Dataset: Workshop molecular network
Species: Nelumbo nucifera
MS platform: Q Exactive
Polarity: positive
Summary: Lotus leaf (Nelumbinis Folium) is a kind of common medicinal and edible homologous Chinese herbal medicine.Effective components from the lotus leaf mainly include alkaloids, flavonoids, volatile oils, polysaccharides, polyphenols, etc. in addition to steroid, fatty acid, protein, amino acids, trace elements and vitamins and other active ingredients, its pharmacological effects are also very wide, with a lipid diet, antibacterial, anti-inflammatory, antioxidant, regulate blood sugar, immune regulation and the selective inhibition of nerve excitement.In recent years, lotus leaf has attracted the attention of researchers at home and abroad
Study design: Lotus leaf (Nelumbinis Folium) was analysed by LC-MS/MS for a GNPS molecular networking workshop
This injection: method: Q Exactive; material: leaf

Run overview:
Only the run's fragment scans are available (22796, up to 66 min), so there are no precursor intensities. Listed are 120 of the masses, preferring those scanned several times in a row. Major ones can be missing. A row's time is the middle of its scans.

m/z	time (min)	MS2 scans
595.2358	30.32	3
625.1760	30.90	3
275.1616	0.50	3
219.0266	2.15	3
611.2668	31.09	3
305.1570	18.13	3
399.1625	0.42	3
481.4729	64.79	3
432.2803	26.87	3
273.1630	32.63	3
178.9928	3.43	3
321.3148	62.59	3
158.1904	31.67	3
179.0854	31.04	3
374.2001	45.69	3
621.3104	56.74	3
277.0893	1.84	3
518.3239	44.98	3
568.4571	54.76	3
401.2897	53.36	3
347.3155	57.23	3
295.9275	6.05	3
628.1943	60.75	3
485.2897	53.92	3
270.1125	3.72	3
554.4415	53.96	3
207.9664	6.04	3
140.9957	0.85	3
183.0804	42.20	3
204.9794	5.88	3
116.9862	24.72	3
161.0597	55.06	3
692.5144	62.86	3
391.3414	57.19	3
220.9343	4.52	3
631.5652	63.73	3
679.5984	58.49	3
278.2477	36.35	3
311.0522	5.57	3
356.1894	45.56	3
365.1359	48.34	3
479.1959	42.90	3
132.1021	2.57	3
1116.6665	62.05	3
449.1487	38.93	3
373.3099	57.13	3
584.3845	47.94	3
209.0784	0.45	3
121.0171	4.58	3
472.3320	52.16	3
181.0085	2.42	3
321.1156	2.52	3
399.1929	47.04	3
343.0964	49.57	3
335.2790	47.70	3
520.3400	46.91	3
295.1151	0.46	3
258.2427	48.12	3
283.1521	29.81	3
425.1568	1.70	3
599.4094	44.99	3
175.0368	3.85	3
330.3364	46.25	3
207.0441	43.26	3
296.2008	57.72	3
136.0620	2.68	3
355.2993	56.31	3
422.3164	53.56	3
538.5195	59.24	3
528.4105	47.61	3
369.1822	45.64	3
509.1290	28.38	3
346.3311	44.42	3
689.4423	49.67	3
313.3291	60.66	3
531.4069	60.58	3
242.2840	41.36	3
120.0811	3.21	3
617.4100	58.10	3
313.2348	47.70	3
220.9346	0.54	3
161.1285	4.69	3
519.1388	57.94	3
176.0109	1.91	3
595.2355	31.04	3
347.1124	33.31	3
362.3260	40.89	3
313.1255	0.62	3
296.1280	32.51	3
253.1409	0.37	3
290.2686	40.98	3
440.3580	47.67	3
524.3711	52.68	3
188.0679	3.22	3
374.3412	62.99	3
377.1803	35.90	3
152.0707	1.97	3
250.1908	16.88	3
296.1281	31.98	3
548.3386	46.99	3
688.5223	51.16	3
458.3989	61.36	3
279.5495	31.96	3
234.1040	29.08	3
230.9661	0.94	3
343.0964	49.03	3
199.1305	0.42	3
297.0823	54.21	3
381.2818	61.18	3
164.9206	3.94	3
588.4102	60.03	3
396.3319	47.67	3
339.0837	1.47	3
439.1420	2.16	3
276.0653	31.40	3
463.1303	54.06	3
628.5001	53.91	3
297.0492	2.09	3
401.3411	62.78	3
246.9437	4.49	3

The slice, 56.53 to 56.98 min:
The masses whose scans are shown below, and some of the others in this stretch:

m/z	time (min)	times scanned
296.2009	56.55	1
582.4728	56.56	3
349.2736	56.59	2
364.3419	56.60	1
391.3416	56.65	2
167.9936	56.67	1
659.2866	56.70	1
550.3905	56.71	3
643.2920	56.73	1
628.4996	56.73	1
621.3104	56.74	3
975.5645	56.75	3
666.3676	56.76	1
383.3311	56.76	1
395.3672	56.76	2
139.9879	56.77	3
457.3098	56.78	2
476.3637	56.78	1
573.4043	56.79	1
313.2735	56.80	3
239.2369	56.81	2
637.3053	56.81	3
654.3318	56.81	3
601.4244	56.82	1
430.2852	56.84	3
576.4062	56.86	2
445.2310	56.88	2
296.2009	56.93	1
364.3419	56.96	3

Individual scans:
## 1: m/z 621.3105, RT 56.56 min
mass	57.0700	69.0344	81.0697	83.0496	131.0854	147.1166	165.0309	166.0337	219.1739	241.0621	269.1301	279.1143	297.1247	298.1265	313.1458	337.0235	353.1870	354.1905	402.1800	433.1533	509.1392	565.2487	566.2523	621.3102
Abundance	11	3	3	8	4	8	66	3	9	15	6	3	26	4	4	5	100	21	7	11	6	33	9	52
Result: Tentative composition C33H51O7P2+.
Peak formulas, by exact mass: 621.3102 C33H51O7P2+ (precursor); 565.2487 C29H43O7P2+ (C4H8 lost); 433.1533 C19H31O7P2+; 353.1870 C19H30O4P+; 297.1247 C15H22O4P+; 269.1301 C14H22O3P+; 241.0621 C11H14O4P+; 219.1739 C15H23O+; 165.0309 C5H10O4P+; 147.1166 C11H15+; 83.0496 C5H7O+; 57.0700 C4H9+
Chance of each structure for C33H50O7P2 [M+H]+: CC(C)(C)c1ccc(OP2(=O)OCC3(CO2)COP(=O)(c2ccc(C(C)(C)C)cc2C(C)(C)C)OC3)c(C(C)(C)C)c1 (in silico) 0.14; none of these 0.86

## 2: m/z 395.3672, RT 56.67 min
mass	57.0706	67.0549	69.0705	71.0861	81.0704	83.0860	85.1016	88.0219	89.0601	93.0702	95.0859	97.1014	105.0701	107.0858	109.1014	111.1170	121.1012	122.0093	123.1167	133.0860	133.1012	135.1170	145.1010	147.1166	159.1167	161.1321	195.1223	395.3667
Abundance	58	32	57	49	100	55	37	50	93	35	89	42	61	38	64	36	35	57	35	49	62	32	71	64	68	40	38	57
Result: Ion C29H47+, likely [M+H-2H2O]+ of C29H50O2; structure open.
Peak formulas, by exact mass: 395.3667 C29H47+ (precursor); 161.1321 C12H17+; 159.1167 C12H15+; 147.1166 C11H15+; 145.1010 C11H13+; 135.1170 C10H15+; 133.1012 C10H13+; 123.1167 C9H15+; 121.1012 C9H13+; 111.1170 C8H15+; 109.1014 C8H13+; 107.0858 C8H11+; 105.0701 C8H9+; 97.1014 C7H13+; 95.0859 C7H11+; 93.0702 C7H9+; 85.1016 C6H13+; 83.0860 C6H11+; 81.0704 C6H9+; 71.0861 C5H11+; 69.0705 C5H9+; 67.0549 C5H7+; 57.0706 C4H9+

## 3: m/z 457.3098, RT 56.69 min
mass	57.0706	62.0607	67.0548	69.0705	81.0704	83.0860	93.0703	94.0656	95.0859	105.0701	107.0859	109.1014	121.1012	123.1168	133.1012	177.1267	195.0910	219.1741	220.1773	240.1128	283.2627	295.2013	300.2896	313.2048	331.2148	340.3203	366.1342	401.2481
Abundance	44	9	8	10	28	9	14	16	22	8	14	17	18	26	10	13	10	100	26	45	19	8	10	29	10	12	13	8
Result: By mass alone: 133.1012 C10H13+, 123.1168 C9H15+, 121.1012 C9H13+, 109.1014 C8H13+, 107.0859 C8H11+, 105.0701 C8H9+, 95.0859 C7H11+, 94.0656 C6H8N+, 93.0703 C7H9+, 83.0860 C6H11+, 81.0704 C6H9+.

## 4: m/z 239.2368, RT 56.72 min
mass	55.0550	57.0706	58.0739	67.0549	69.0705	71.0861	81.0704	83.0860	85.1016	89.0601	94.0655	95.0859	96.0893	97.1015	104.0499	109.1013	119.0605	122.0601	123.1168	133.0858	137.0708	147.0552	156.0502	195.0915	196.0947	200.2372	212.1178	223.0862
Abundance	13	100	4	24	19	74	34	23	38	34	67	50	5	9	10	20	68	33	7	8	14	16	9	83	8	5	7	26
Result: The ion is C16H31O+. Likely class: Fatty Acyls.
Peak formulas, by exact mass: 123.1168 C9H15+; 109.1013 C8H13+; 97.1015 C7H13+; 95.0859 C7H11+; 85.1016 C6H13+; 83.0860 C6H11+; 81.0704 C6H9+; 71.0861 C5H11+; 69.0705 C5H9+; 67.0549 C5H7+; 57.0706 C4H9+; 55.0550 C4H7+

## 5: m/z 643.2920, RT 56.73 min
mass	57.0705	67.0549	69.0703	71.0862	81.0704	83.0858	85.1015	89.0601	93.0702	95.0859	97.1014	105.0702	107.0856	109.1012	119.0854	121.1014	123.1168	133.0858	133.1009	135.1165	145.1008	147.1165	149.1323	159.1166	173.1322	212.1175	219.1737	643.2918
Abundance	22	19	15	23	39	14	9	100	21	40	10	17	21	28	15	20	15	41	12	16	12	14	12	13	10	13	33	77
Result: By mass alone: 173.1322 C13H17+, 159.1166 C12H15+, 149.1323 C11H17+, 147.1165 C11H15+, 145.1008 C11H13+, 135.1165 C10H15+, 133.1009 C10H13+, 133.0858 C6H13O3+, 123.1168 C9H15+, 121.1014 C9H13+, 119.0854 C9H11+, 109.1012 C8H13+, 107.0856 C8H11+, 105.0702 C8H9+, 97.1014 C7H13+, 95.0859 C7H11+, 93.0702 C7H9+, 89.0601 C4H9O2+, 85.1015 C6H13+, 83.0858 C6H11+, 81.0704 C6H9+, 69.0703 C5H9+. Often a marker: 133.0858 (polyethylene glycol unit), 89.0601 (polyethylene glycol unit); isomers are possible.

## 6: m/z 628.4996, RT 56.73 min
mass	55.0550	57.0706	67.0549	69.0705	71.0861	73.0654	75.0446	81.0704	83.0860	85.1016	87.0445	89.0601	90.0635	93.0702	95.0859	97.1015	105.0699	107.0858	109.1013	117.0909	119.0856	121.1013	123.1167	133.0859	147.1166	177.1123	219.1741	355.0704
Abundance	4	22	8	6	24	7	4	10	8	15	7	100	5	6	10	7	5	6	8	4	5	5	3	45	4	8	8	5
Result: Ion C32H70NO10+, likely [M+NH4]+ of C32H66O10; structure open.
Peak formulas, by exact mass: 219.1741 C15H23O+; 177.1123 C8H17O4+; 133.0859 C6H13O3+; 121.1013 C9H13+; 119.0856 C9H11+; 117.0909 C6H13O2+; 109.1013 C8H13+; 107.0858 C8H11+; 105.0699 C8H9+; 97.1015 C7H13+; 95.0859 C7H11+; 93.0702 C7H9+; 89.0601 C4H9O2+; 87.0445 C4H7O2+; 85.1016 C6H13+; 83.0860 C6H11+; 81.0704 C6H9+; 73.0654 C4H9O+; 71.0861 C5H11+; 69.0705 C5H9+; 67.0549 C5H7+; 57.0706 C4H9+
Chance of each structure for C32H66O10 [M+NH4]+: CCCCCCCCCCCCCCOCCOCCOCCOCCOCCOCCOCCOCCOCCO 0.50; none of these 0.50

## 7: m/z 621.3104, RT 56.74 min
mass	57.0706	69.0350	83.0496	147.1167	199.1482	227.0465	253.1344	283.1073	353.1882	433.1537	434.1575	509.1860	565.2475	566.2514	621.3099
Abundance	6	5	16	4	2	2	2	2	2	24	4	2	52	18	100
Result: Tentative composition C33H51O7P2+. This spectrum alone may not be enough to confirm it.
Peak formulas, by exact mass: 621.3099 C33H51O7P2+ (precursor); 565.2475 C29H43O7P2+ (C4H8 lost); 509.1860 C25H35O7P2+; 433.1537 C19H31O7P2+; 353.1882 C19H30O4P+; 227.0465 C10H12O4P+; 147.1167 C11H15+; 83.0496 C5H7O+; 57.0706 C4H9+

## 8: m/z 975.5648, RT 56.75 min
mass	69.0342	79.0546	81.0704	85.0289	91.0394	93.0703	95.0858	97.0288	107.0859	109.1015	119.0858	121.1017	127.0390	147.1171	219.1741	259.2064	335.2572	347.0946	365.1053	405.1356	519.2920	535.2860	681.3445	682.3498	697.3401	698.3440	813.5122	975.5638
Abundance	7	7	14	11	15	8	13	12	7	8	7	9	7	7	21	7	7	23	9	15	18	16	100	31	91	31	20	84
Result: Losses from the precursor: C6H10O5 to 813.5122. By mass alone: 147.1171 C11H15+, 127.0390 C6H7O3+, 121.1017 C9H13+, 119.0858 C9H11+, 109.1015 C8H13+, 107.0859 C8H11+, 97.0288 C5H5O2+, 95.0858 C7H11+, 93.0703 C7H9+, 91.0394 C3H7O3+, 85.0289 C4H5O2+, 81.0704 C6H9+, 79.0546 C6H7+.

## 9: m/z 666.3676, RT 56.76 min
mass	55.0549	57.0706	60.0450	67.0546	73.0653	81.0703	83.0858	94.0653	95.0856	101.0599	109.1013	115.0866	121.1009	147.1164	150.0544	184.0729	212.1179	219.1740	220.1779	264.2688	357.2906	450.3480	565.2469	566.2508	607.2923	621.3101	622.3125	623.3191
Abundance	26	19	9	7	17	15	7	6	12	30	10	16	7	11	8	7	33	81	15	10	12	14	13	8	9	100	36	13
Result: Losses from the precursor: C2H7N to 621.3101. By mass alone: 121.1009 C9H13+, 115.0866 C5H11N2O+, 109.1013 C8H13+, 101.0599 C5H9O2+, 95.0856 C7H11+, 94.0653 C6H8N+, 83.0858 C6H11+, 81.0703 C6H9+, 73.0653 C4H9O+, 67.0546 C5H7+.

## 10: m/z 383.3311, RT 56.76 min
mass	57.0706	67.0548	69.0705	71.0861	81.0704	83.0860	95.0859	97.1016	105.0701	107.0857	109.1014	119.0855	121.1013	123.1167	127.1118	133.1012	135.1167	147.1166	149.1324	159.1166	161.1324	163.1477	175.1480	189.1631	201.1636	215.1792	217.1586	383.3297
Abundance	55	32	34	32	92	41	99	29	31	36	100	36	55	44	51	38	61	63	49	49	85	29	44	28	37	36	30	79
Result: The ion is C27H43O+. Likely class: Steroids and steroid derivatives.
Peak formulas, by exact mass: 383.3297 C27H43O+ (precursor); 217.1586 C15H21O+; 215.1792 C16H23+; 201.1636 C15H21+; 189.1631 C14H21+; 175.1480 C13H19+; 163.1477 C12H19+; 161.1324 C12H17+; 159.1166 C12H15+; 149.1324 C11H17+; 147.1166 C11H15+; 135.1167 C10H15+; 133.1012 C10H13+; 127.1118 C8H15O+; 123.1167 C9H15+; 121.1013 C9H13+; 119.0855 C9H11+; 109.1014 C8H13+; 107.0857 C8H11+; 105.0701 C8H9+; 97.1016 C7H13+; 95.0859 C7H11+; 83.0860 C6H11+; 81.0704 C6H9+; 71.0861 C5H11+; 69.0705 C5H9+; 67.0548 C5H7+; 57.0706 C4H9+

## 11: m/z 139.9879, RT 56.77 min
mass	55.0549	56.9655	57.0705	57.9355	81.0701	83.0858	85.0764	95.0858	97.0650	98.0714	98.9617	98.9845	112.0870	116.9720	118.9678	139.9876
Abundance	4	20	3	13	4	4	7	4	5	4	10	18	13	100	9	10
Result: Likely inorganic or metal-containing ion.

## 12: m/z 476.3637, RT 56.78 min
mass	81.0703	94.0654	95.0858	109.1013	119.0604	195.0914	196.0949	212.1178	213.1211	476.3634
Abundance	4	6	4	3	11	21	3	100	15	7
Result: Tentative composition C31H46N3O+.
Peak formulas, by exact mass: 476.3634 C31H46N3O+ (precursor); 212.1178 C13H14N3+; 195.0914 C13H11N2+; 119.0604 C7H7N2+; 95.0858 C7H11+; 94.0654 C6H8N+

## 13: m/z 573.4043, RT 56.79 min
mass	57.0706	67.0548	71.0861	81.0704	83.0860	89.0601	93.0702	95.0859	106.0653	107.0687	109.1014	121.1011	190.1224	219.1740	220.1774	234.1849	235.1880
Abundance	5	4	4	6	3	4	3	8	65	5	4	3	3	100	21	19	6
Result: By mass alone: 106.0653 C7H8N+, 95.0859 C7H11+, 81.0704 C6H9+.

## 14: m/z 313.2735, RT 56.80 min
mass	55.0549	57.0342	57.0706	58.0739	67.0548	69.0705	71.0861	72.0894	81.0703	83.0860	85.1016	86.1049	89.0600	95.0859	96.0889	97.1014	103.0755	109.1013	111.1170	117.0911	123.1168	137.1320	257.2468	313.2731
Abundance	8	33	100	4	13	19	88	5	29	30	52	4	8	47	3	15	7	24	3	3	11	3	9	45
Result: Likely the lipid MG 16:0 (C19H38O4, [M+H-H2O]+).
Peak formulas, by exact mass: 313.2731 C19H37O3+ (precursor); 257.2468 C16H33O2+ (C3H4O lost); 123.1168 C9H15+; 109.1013 C8H13+; 103.0755 C5H11O2+; 97.1014 C7H13+; 95.0859 C7H11+; 85.1016 C6H13+; 83.0860 C6H11+; 81.0703 C6H9+; 71.0861 C5H11+; 69.0705 C5H9+; 67.0548 C5H7+; 57.0706 C4H9+; 57.0342 C3H5O+; 55.0549 C4H7+

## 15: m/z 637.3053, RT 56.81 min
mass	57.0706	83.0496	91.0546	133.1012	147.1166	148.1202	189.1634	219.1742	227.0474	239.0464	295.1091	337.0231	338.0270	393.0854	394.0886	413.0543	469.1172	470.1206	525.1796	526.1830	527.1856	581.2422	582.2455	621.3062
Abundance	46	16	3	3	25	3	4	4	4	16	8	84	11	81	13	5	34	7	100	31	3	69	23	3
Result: Tentative composition C33H51O8P2+.
Peak formulas, by exact mass: 581.2422 C29H43O8P2+ (C4H8 lost); 525.1796 C25H35O8P2+; 469.1172 C21H27O8P2+; 413.0543 C17H19O8P2+; 337.0231 C11H15O8P2+; 295.1091 C15H20O4P+; 239.0464 C11H12O4P+; 189.1634 C14H21+; 147.1166 C11H15+; 83.0496 C5H7O+; 57.0706 C4H9+
Chance of each structure for C33H50O8P2 [M+H]+: CC(C)(C)c1ccc(OP2(=O)OCC3(CO2)COP(=O)(Oc2ccc(C(C)(C)C)cc2C(C)(C)C)OC3)c(C(C)(C)C)c1 0.34; none of these 0.66

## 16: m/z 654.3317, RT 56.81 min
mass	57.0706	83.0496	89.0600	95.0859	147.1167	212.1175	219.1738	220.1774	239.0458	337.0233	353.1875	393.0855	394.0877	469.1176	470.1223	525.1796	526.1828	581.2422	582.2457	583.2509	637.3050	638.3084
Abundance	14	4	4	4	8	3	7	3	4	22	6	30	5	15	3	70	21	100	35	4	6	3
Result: Tentative composition C33H54NO8P2+. This spectrum alone may not be enough to confirm it.
Peak formulas, by exact mass: 637.3050 C33H51O8P2+ (NH3 lost); 581.2422 C29H43O8P2+ (C4H11N lost); 525.1796 C25H35O8P2+; 469.1176 C21H27O8P2+; 393.0855 C15H23O8P2+; 353.1875 C19H30O4P+; 337.0233 C11H15O8P2+; 219.1738 C15H23O+; 147.1167 C11H15+; 95.0859 C7H11+; 83.0496 C5H7O+; 57.0706 C4H9+
Chance of each structure for C33H50O8P2 [M+NH4]+: CC(C)(C)c1ccc(OP2(=O)OCC3(CO2)COP(=O)(Oc2ccc(C(C)(C)C)cc2C(C)(C)C)OC3)c(C(C)(C)C)c1 0.34; none of these 0.66

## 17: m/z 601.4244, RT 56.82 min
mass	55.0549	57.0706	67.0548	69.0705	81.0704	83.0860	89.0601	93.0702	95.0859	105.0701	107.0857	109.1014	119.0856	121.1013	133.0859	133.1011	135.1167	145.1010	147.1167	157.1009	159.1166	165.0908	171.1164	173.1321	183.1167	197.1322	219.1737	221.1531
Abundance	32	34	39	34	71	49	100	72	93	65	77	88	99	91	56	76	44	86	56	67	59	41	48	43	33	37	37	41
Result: Level 3: related to the [M+H]+ ion of Astaxanthin, CC(C=CC=C(C)C=CC1C(C)C(=O)C(=O)CC1(C)C)=CC=CC=C(C)C=CC=C(C)C=CC1C(C)C(=O)C(=O)CC1(C)C, with +H4 (+4.0313 Da). So [M+H]+ of C40H56O4. Treat the relationship as a lead only.
Peak formulas, by exact mass: 197.1322 C15H17+; 183.1167 C14H15+; 173.1321 C13H17+; 171.1164 C13H15+; 159.1166 C12H15+; 157.1009 C12H13+; 147.1167 C11H15+; 145.1010 C11H13+; 135.1167 C10H15+; 133.1011 C10H13+; 121.1013 C9H13+; 119.0856 C9H11+; 109.1014 C8H13+; 107.0857 C8H11+; 105.0701 C8H9+; 95.0859 C7H11+; 93.0702 C7H9+; 81.0704 C6H9+; 69.0705 C5H9+; 67.0548 C5H7+; 57.0706 C4H9+

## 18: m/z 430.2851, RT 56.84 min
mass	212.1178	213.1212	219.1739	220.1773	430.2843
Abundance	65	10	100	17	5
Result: Tentative composition C28H36N3O+.
Peak formulas, by exact mass: 430.2843 C28H36N3O+ (precursor); 219.1739 C15H23O+; 212.1178 C13H14N3+
Chance of each structure for C28H35N3O [M+H]+: CC(C)(C)c1cc(CNC(=Nc2ccccc2)Nc2ccccc2)cc(C(C)(C)C)c1O (in silico) 0.13; none of these 0.87

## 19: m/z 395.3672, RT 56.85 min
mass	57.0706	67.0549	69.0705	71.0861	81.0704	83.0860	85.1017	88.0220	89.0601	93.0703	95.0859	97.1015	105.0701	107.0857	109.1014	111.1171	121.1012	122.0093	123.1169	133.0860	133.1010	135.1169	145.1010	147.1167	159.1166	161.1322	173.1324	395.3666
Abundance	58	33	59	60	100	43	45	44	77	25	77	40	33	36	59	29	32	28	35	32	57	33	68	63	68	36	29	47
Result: Ion C29H47+, likely [M+H-2H2O]+ of C29H50O2; structure open. Likely class: Steroids and steroid derivatives.
Peak formulas, by exact mass: 395.3666 C29H47+ (precursor); 173.1324 C13H17+; 161.1322 C12H17+; 159.1166 C12H15+; 147.1167 C11H15+; 145.1010 C11H13+; 135.1169 C10H15+; 133.1010 C10H13+; 123.1169 C9H15+; 121.1012 C9H13+; 111.1171 C8H15+; 109.1014 C8H13+; 107.0857 C8H11+; 105.0701 C8H9+; 97.1015 C7H13+; 95.0859 C7H11+; 93.0703 C7H9+; 85.1017 C6H13+; 83.0860 C6H11+; 81.0704 C6H9+; 71.0861 C5H11+; 69.0705 C5H9+; 67.0549 C5H7+; 57.0706 C4H9+

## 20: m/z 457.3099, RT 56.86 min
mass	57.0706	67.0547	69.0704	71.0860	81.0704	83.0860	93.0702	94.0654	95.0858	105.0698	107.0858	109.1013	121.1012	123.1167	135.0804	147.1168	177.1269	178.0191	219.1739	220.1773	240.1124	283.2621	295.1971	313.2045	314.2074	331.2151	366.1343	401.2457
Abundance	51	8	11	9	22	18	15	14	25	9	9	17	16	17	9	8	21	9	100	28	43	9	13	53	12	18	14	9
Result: By mass alone: 147.1168 C11H15+, 135.0804 C9H11O+, 123.1167 C9H15+, 121.1012 C9H13+, 109.1013 C8H13+, 107.0858 C8H11+, 105.0698 C8H9+, 95.0858 C7H11+, 94.0654 C6H8N+, 93.0702 C7H9+, 83.0860 C6H11+, 81.0704 C6H9+, 71.0860 C5H11+, 69.0704 C5H9+, 67.0547 C5H7+.

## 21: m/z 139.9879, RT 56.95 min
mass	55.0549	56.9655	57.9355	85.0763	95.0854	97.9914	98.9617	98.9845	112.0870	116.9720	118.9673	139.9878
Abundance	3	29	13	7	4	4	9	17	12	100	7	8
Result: Likely inorganic or metal-containing ion. This scan alone may not settle the call.

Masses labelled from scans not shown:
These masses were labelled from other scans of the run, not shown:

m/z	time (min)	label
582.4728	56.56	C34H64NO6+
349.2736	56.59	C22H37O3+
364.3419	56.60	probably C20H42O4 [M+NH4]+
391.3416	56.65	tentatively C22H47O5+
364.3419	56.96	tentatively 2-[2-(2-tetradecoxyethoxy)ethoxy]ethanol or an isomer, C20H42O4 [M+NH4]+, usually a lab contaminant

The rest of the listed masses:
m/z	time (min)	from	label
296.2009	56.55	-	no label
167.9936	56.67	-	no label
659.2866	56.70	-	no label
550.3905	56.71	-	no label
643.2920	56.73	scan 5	no label
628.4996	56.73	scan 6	probably C32H66O10 [M+NH4]+
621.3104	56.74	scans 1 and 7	tentatively C33H51O7P2+
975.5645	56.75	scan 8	no label
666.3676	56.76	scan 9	no label
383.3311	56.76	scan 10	C27H43O+
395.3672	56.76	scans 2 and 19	probably C29H50O2 [M+H-2H2O]+
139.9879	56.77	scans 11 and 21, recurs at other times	probably an inorganic or metal-containing ion (perhaps background, or a peak's tail)
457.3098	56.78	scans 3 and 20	no label
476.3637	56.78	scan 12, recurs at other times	tentatively C31H46N3O+ (perhaps background, or a peak's tail)
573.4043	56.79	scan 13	no label
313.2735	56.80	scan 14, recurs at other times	likely MG 16:0, C19H38O4 [M+H-H2O]+ (perhaps background, or a peak's tail)
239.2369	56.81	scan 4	C16H31O+
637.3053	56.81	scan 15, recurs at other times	tentatively C33H51O8P2+ (perhaps background, or a peak's tail)
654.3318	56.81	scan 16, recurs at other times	tentatively C33H54NO8P2+ (perhaps background, or a peak's tail)
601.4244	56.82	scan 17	probably C40H56O4 [M+H]+
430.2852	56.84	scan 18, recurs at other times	tentatively C28H36N3O+ (perhaps background, or a peak's tail)
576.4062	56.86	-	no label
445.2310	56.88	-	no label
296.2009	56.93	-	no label